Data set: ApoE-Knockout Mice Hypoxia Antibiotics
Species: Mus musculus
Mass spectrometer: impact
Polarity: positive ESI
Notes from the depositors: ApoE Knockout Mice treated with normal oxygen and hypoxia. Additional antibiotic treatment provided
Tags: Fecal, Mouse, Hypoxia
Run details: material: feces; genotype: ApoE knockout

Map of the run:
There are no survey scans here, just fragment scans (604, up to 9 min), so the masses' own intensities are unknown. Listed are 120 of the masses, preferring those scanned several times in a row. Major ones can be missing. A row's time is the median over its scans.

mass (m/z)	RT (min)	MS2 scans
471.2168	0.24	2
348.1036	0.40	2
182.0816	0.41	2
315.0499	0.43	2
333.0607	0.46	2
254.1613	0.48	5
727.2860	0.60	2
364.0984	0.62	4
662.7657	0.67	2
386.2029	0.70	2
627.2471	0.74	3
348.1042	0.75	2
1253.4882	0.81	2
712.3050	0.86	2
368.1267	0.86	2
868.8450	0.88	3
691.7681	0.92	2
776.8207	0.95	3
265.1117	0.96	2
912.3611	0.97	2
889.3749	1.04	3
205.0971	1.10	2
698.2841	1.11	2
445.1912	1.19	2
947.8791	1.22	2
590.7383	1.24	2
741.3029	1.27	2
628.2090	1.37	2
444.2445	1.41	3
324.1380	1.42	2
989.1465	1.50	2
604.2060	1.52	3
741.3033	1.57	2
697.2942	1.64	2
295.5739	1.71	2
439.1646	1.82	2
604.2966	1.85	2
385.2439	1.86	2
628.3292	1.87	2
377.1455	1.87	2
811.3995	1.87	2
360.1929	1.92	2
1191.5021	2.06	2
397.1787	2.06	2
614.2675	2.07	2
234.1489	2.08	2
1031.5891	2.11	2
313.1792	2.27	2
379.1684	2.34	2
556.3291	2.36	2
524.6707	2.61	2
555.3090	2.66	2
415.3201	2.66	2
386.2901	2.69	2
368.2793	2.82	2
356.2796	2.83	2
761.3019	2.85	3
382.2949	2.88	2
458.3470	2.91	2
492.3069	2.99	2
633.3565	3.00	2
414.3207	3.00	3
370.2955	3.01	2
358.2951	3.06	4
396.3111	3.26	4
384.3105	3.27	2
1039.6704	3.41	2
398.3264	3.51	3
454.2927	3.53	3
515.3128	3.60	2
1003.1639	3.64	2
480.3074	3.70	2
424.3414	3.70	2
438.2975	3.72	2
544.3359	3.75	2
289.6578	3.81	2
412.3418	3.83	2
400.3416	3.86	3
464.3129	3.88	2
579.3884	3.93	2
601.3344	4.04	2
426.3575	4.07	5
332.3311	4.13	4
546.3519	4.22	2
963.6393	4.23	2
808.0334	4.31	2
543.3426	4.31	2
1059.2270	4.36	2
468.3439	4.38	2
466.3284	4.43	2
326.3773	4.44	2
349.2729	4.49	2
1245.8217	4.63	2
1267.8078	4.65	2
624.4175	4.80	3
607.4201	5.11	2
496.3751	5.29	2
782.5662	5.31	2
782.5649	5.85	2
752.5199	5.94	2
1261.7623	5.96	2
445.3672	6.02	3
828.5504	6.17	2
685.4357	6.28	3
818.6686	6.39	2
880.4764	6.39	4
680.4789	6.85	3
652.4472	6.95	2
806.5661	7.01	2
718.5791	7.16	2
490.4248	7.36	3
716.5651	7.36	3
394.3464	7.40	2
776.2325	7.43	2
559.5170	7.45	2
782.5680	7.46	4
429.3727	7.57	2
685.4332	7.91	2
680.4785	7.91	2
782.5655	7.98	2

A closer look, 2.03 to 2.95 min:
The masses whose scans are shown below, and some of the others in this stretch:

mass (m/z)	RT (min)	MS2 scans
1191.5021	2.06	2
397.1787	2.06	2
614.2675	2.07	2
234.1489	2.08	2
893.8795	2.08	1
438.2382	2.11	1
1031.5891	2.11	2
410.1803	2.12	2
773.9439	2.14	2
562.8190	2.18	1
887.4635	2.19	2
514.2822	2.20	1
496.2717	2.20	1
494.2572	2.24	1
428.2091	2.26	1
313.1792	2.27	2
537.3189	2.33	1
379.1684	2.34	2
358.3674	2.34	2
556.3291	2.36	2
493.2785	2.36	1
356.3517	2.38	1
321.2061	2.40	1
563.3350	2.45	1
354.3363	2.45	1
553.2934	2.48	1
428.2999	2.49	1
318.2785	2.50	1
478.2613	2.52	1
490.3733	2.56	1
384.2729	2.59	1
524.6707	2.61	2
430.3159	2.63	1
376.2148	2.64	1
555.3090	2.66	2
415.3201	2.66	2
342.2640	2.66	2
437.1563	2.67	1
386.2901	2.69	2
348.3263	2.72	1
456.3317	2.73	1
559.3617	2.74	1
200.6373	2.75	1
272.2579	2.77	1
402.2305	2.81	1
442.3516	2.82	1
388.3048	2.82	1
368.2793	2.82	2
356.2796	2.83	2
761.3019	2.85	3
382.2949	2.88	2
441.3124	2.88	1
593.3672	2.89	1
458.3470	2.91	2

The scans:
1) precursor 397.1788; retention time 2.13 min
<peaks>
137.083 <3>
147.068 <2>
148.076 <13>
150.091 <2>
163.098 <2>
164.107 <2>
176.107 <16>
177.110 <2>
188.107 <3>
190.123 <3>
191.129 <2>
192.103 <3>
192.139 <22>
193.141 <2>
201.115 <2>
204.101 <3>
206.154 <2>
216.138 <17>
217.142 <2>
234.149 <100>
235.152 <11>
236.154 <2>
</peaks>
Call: Ion formula probably C19H29N2O5S+.
Assigned peaks: 148.076 C9H10NO+; 176.107 C11H14NO+; 192.139 C12H18NO+; 216.138 C14H18NO+; 234.149 C14H20NO2+

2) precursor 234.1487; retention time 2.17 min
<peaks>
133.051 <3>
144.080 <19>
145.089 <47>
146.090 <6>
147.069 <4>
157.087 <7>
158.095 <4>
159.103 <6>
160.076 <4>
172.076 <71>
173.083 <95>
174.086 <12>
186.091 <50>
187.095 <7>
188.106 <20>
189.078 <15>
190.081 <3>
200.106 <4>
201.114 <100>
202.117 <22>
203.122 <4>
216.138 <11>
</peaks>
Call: Ion formula C14H20NO2+; adduct and structure open. Class: Indoles and derivatives.
Assigned peaks: 144.080 C10H10N+; 145.089 C10H11N+•; 172.076 C11H10NO+; 173.083 C11H11NO+•; 186.091 C12H12NO+; 188.106 C12H14NO+; 200.106 C13H14NO+; 201.114 C13H15NO+•; 216.138 C14H18NO+

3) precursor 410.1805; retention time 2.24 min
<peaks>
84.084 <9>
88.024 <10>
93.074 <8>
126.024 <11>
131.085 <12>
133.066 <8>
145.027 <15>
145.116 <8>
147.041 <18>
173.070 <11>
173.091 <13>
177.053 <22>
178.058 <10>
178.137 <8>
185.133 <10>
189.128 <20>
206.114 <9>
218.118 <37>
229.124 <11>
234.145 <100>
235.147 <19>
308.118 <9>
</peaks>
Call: Ion formula probably C20H28NO8+. This scan alone may not settle the call.
Assigned peaks: 131.085 C10H11+; 185.133 C14H17+; 218.118 C13H16NO2+

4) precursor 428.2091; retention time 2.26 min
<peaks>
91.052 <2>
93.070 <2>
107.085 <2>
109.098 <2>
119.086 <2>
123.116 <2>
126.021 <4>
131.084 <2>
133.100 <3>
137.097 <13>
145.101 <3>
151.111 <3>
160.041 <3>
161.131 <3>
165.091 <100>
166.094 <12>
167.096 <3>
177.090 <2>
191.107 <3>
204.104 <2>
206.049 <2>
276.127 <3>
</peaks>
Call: Ion formula C21H34NO6S+; adduct and structure open. Class: Benzopyrans.
Assigned peaks: 126.021 C2H8NO3S+; 165.091 C10H13O2+

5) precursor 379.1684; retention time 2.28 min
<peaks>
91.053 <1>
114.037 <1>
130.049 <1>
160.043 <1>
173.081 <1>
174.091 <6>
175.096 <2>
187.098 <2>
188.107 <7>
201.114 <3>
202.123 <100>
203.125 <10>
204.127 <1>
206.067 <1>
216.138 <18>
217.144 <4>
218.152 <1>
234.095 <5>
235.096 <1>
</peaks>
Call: Ion C19H27N2O4S+, likely [M+H]+ of C19H26N2O4S; structure open. This scan alone may not settle the call.
Assigned peaks: 174.091 C11H12NO+; 188.107 C12H14NO+; 202.123 C13H16NO+; 216.138 C14H18NO+; 234.095 C13H16NOS+

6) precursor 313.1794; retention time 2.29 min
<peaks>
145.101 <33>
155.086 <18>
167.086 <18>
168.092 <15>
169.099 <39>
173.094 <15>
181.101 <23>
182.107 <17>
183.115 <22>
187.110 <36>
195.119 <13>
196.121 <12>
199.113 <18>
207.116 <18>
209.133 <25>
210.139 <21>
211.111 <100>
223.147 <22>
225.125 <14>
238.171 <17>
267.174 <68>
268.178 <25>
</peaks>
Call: Ion C20H25O3+, likely [M+H]+ of C20H24O3; structure open.
Ranked candidates for C20H24O3 [M+H]+: 26% CCc1c(C)ccc2c1C(=O)CC1C3(C)CCCC21COC3=O; 8% C=C(C)c1ccc2c(c1)C(=O)CC1C(C)(C(=O)O)CCCC21C (in silico); 4% CCc1c(C)ccc2c1C(=O)CC1C3(C)CCCC21OCC3=O; 62% not listed
Assigned peaks: 145.101 C11H13+; 155.086 C12H11+; 167.086 C13H11+; 168.092 C13H12+•; 181.101 C14H13+; 207.116 C16H15+; 209.133 C16H17+; 210.139 C16H18+•; 211.111 C15H15O+; 223.147 C17H19+; 238.171 C18H22+•; 267.174 C19H23O+

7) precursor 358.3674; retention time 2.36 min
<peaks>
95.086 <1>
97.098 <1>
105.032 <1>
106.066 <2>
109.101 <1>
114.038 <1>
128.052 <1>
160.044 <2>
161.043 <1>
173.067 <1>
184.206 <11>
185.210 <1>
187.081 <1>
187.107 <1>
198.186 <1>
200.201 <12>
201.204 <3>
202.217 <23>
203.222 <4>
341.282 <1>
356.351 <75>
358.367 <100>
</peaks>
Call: Ion C22H48NO2+, likely [M]+ of C22H48NO2; structure open.

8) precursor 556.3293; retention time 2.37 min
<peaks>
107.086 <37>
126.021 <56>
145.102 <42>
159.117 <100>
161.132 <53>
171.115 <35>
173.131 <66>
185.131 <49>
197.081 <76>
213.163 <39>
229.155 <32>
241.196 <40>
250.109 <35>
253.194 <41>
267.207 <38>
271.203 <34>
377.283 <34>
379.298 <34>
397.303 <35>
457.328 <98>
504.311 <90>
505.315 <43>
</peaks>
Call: Ion formula probably C29H50NO7S+. Class: Steroids and steroid derivatives.
Assigned peaks: 107.086 C8H11+; 126.021 C2H8NO3S+; 159.117 C12H15+; 161.132 C12H17+; 185.131 C14H17+; 197.081 C10H13O4+; 213.163 C16H21+; 241.196 C18H25+; 250.109 C10H20NO4S+; 253.194 C19H25+; 377.283 C27H37O+; 379.298 C27H39O+; 457.328 C29H45O4+

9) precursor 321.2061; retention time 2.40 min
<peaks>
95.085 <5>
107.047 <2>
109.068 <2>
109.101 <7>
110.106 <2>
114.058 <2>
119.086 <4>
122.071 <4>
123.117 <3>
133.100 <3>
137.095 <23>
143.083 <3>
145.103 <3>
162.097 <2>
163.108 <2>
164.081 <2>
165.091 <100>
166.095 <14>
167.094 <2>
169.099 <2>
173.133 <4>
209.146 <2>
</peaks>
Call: C19H28O4, [M+H]+: 5'-Carboxy-alpha-chromanol or an isomer (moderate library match). Cc1c(C)c2c(c(C)c1O)CCC(C)(CCCC(C)C(=O)O)O2.
Assigned peaks: 95.085 C7H11+; 109.101 C8H13+; 119.086 C9H11+; 123.117 C9H15+; 133.100 C10H13+; 137.095 C9H13O+; 165.091 C10H13O2+; 173.133 C13H17+

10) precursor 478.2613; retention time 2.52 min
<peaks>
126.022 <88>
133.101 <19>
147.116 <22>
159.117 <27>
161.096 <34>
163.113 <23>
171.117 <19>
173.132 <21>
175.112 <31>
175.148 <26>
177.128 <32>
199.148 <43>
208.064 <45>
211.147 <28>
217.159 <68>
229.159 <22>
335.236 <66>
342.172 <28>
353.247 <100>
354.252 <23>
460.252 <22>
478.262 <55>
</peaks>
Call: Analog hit: taurohyocholic acid | CC(CCC(=O)NCCS(=O)(=O)O)C1CCC2C3C(O)C(O)C4CC(O)CCC4(C)C3CCC12C | [M+H-2H2O]+ | delta -2.0157 | -H2. Ion formula C26H40NO5S+. The scaffold is a hypothesis.
Assigned peaks: 126.022 C2H8NO3S+; 133.101 C10H13+; 147.116 C11H15+; 159.117 C12H15+; 161.096 C11H13O+; 171.117 C13H15+; 173.132 C13H17+; 175.112 C12H15O+; 175.148 C13H19+; 177.128 C12H17O+; 199.148 C15H19+; 208.064 C7H14NO4S+; 211.147 C16H19+; 229.159 C16H21O+; 335.236 C24H31O+; 353.247 C24H33O2+; 460.252 C26H38NO4S+; 478.262 C26H40NO5S+ precursor

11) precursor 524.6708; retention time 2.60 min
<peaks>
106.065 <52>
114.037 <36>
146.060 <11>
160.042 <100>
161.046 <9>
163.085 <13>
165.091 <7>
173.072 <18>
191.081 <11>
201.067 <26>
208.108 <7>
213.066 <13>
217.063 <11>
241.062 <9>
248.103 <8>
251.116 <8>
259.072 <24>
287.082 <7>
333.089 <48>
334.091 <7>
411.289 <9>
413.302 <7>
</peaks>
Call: Small ions: 106.065 C7H8N+.

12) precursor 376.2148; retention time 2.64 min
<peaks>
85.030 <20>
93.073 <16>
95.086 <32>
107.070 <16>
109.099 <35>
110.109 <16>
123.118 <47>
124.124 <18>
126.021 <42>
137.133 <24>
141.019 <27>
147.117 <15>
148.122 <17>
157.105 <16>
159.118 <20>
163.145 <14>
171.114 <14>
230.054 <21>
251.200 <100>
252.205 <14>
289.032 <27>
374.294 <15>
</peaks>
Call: Ion formula probably C18H34NO5S+.

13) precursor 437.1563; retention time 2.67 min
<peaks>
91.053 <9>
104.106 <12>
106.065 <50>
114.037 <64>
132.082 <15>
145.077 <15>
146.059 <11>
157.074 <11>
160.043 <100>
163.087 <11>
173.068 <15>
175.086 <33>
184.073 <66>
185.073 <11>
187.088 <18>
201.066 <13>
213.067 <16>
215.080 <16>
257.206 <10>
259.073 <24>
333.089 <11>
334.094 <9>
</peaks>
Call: Small ions: 106.065 C7H8N+, 104.106 C5H14NO+.

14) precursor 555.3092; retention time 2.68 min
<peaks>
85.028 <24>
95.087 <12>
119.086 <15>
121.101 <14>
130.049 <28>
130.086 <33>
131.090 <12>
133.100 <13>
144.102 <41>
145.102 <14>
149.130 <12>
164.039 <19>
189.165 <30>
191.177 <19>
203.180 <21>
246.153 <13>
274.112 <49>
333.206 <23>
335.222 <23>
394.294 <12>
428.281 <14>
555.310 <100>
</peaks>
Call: Ion formula probably C28H47N2O7S+. This scan alone may not settle the call.
Assigned peaks: 85.028 C4H5O2+; 119.086 C9H11+; 121.101 C9H13+; 130.049 C5H8NO3+; 130.086 C6H12NO2+; 144.102 C7H14NO2+; 145.102 C11H13+; 203.180 C15H23+; 274.112 C12H20NO4S+; 333.206 C20H29O4+; 335.222 C20H31O4+; 394.294 C23H40NO4+; 428.281 C23H42NO4S+; 555.310 C28H47N2O7S+ precursor

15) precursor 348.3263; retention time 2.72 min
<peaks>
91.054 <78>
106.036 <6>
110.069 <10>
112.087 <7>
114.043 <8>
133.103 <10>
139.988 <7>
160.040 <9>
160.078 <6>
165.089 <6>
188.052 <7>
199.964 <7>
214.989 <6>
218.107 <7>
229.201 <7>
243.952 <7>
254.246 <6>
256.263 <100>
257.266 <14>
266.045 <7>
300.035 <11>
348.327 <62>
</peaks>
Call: Ion formula C23H42NO+; adduct and structure open. Class: Benzene and substituted derivatives.
Assigned peaks: 91.054 C7H7+; 254.246 C16H32NO+; 256.263 C16H34NO+; 348.327 C23H42NO+ precursor

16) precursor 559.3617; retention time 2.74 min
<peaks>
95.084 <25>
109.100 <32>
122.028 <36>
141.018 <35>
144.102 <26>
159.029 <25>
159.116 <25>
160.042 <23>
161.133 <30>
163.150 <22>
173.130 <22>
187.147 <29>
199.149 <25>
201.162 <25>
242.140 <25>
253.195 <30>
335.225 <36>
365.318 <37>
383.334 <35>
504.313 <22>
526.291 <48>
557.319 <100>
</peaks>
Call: Ion formula probably C33H51O7+. Some main peaks are unassigned, so the spectrum may be mixed.

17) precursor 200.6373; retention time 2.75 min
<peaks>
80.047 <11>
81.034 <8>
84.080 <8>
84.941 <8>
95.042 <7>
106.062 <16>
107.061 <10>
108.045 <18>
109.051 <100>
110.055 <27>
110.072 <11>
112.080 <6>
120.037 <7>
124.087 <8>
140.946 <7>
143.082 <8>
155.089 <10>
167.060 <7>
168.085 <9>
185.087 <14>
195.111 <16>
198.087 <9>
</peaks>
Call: No confident match or formula.

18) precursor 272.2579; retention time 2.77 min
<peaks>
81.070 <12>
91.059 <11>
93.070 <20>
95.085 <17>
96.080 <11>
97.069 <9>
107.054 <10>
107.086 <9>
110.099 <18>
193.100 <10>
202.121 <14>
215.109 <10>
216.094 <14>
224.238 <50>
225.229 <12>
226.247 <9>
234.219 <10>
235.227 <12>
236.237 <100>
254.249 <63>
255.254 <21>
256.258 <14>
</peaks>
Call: Ion C16H34NO2+, likely [M+H]+ of C16H33NO2; structure open.

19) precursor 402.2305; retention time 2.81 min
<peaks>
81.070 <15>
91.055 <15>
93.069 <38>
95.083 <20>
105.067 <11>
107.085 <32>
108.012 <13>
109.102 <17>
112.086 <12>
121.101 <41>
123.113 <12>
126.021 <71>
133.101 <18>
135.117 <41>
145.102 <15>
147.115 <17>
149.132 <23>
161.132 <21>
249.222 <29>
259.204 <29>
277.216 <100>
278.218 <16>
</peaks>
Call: Tentatively the lipid FA 18:3;O amide of taurine (C20H35NO5S, [M+H]+).
Assigned peaks: 81.070 C6H9+; 91.055 C7H7+; 107.085 C8H11+; 109.102 C8H13+; 121.101 C9H13+; 126.021 C2H8NO3S+; 133.101 C10H13+; 135.117 C10H15+; 149.132 C11H17+; 161.132 C12H17+; 249.222 C17H29O+; 259.204 C18H27O+; 277.216 C18H29O2+

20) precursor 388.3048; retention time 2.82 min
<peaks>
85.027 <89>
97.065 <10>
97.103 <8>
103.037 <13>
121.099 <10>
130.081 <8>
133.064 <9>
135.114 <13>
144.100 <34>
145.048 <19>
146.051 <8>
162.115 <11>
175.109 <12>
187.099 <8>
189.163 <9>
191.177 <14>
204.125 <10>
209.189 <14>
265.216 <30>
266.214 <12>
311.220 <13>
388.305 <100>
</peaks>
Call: Ion formula probably C21H42NO5+.

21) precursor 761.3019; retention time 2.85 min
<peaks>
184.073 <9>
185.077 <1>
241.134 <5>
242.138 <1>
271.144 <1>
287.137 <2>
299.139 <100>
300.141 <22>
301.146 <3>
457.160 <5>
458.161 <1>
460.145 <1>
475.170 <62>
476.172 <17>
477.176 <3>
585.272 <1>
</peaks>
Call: Tentatively Bilirubin glucuronide, C=CC1=C(C)C(=Cc2[nH]c(Cc3[nH]c(C=C4NC(=O)C(C)=C4C=C)c(C)c3CCC(=O)O)c(CCC(=O)OC3OC(C(=O)O)C(O)C(O)C3O)c2C)NC1=O or a related isomer (C39H44N4O12, [M+H]+). Class: Tetrapyrroles and derivatives.
Ranked candidates for C39H44N4O12 [M+H]+: 23% Bilirubin glucuronide, C=CC1=C(C)C(=Cc2[nH]c(Cc3[nH]c(C=C4NC(=O)C(C)=C4C=C)c(C)c3CCC(=O)O)c(CCC(=O)OC3OC(C(=O)O)C(O)C(O)C3O)c2C)NC1=O; 21% mono(glucosyluronic acid)bilirubin, C=CC1=C(C)C(=Cc2[nH]c(Cc3[nH]c(C=C4NC(=O)C(C)=C4C=C)c(C)c3CCC(=O)OC3OC(C(=O)O)C(O)C(O)C3O)c(CCC(=O)O)c2C)NC1=O; 3% C=CC1=C(C)C(=Cc2[nH]c(Cc3[nH]c(C=C4NC(=O)C(C)=C4C=C)c(C)c3CCC(=O)O)c(CCC(=O)OC3C(O)C(O)OC(C(=O)O)C3O)c2C)NC1=O; 3% C=CC1=C(C)C(=Cc2[nH]c(Cc3[nH]c(C=C4NC(=O)C(C)=C4C=C)c(C)c3CCC(=O)O)c(CCC(=O)OC3C(O)OC(C(=O)O)C(O)C3O)c2C)NC1=O; 50% not listed
Assigned peaks: 241.134 C15H17N2O+; 299.139 C17H19N2O3+; 457.160 C23H25N2O8+; 475.170 C23H27N2O9+

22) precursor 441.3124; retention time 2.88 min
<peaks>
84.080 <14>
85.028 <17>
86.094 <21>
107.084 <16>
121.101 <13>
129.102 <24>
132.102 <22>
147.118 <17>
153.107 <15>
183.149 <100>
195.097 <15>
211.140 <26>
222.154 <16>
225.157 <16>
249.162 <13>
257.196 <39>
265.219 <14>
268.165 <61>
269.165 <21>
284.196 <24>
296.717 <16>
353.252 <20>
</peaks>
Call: Small ions: 132.102 C6H14NO2+, 121.101 C9H13+, 85.028 C4H5O2+, 84.080 C5H10N+.

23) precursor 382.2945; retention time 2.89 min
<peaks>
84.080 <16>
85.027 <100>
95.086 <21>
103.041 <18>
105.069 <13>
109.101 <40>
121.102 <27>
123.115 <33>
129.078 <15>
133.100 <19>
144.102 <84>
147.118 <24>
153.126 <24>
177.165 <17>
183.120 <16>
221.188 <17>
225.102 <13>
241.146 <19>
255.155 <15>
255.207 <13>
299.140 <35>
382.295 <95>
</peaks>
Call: Ion formula probably C22H40NO4+.

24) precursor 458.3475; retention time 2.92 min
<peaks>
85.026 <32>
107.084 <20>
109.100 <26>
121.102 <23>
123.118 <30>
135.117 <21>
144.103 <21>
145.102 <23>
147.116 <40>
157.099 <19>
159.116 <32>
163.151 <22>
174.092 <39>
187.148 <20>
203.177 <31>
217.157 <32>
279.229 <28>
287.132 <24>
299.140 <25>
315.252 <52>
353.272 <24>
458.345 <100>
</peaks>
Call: Ion formula C25H48NO6+; adduct and structure open. This scan alone may not settle the call.

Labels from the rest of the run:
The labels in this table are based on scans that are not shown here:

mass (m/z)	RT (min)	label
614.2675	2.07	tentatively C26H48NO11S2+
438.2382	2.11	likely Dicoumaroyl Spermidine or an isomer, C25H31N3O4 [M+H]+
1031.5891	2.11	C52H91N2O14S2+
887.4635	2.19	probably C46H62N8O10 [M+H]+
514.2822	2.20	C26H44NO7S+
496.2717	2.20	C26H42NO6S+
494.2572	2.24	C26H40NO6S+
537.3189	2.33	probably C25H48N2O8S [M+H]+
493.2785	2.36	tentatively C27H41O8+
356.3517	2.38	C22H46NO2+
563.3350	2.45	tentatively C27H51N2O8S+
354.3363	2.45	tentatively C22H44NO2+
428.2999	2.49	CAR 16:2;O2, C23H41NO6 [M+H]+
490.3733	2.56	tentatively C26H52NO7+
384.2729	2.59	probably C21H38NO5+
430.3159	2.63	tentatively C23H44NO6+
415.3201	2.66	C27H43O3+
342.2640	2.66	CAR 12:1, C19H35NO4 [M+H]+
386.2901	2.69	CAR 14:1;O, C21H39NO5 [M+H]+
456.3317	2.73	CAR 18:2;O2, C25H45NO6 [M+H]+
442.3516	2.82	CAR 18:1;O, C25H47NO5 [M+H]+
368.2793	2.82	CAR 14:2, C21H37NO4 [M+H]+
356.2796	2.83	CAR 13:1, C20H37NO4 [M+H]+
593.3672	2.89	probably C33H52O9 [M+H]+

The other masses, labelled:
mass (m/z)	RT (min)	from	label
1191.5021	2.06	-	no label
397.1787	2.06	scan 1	tentatively C19H29N2O5S+
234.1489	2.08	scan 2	C14H20NO2+
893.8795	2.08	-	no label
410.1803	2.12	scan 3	tentatively C20H28NO8+
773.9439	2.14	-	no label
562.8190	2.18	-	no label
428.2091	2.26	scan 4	C21H34NO6S+
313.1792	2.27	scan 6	probably C20H24O3 [M+H]+
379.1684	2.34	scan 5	probably C19H26N2O4S [M+H]+
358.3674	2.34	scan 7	probably C22H48NO2 [M]+
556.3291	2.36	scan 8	tentatively C29H50NO7S+
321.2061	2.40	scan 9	tentatively 5'-Carboxy-alpha-chromanol or an isomer, C19H28O4 [M+H]+
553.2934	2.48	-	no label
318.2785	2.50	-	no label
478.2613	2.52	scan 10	C26H40NO5S+
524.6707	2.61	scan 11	no label
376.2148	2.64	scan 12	tentatively C18H34NO5S+
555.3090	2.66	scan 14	tentatively C28H47N2O7S+
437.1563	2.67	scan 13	no label
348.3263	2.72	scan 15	C23H42NO+
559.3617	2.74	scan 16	tentatively C33H51O7+ (the spectrum may be mixed)
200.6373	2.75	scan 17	no label
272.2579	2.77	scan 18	probably C16H33NO2 [M+H]+
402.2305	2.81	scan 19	tentatively FA 18:3;O amide of taurine, C20H35NO5S [M+H]+
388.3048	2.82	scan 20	tentatively C21H42NO5+
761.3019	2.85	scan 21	tentatively Bilirubin glucuronide or an isomer, C39H44N4O12 [M+H]+
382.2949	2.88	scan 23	tentatively C22H40NO4+
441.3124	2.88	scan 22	no label
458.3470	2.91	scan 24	probably C25H48NO6+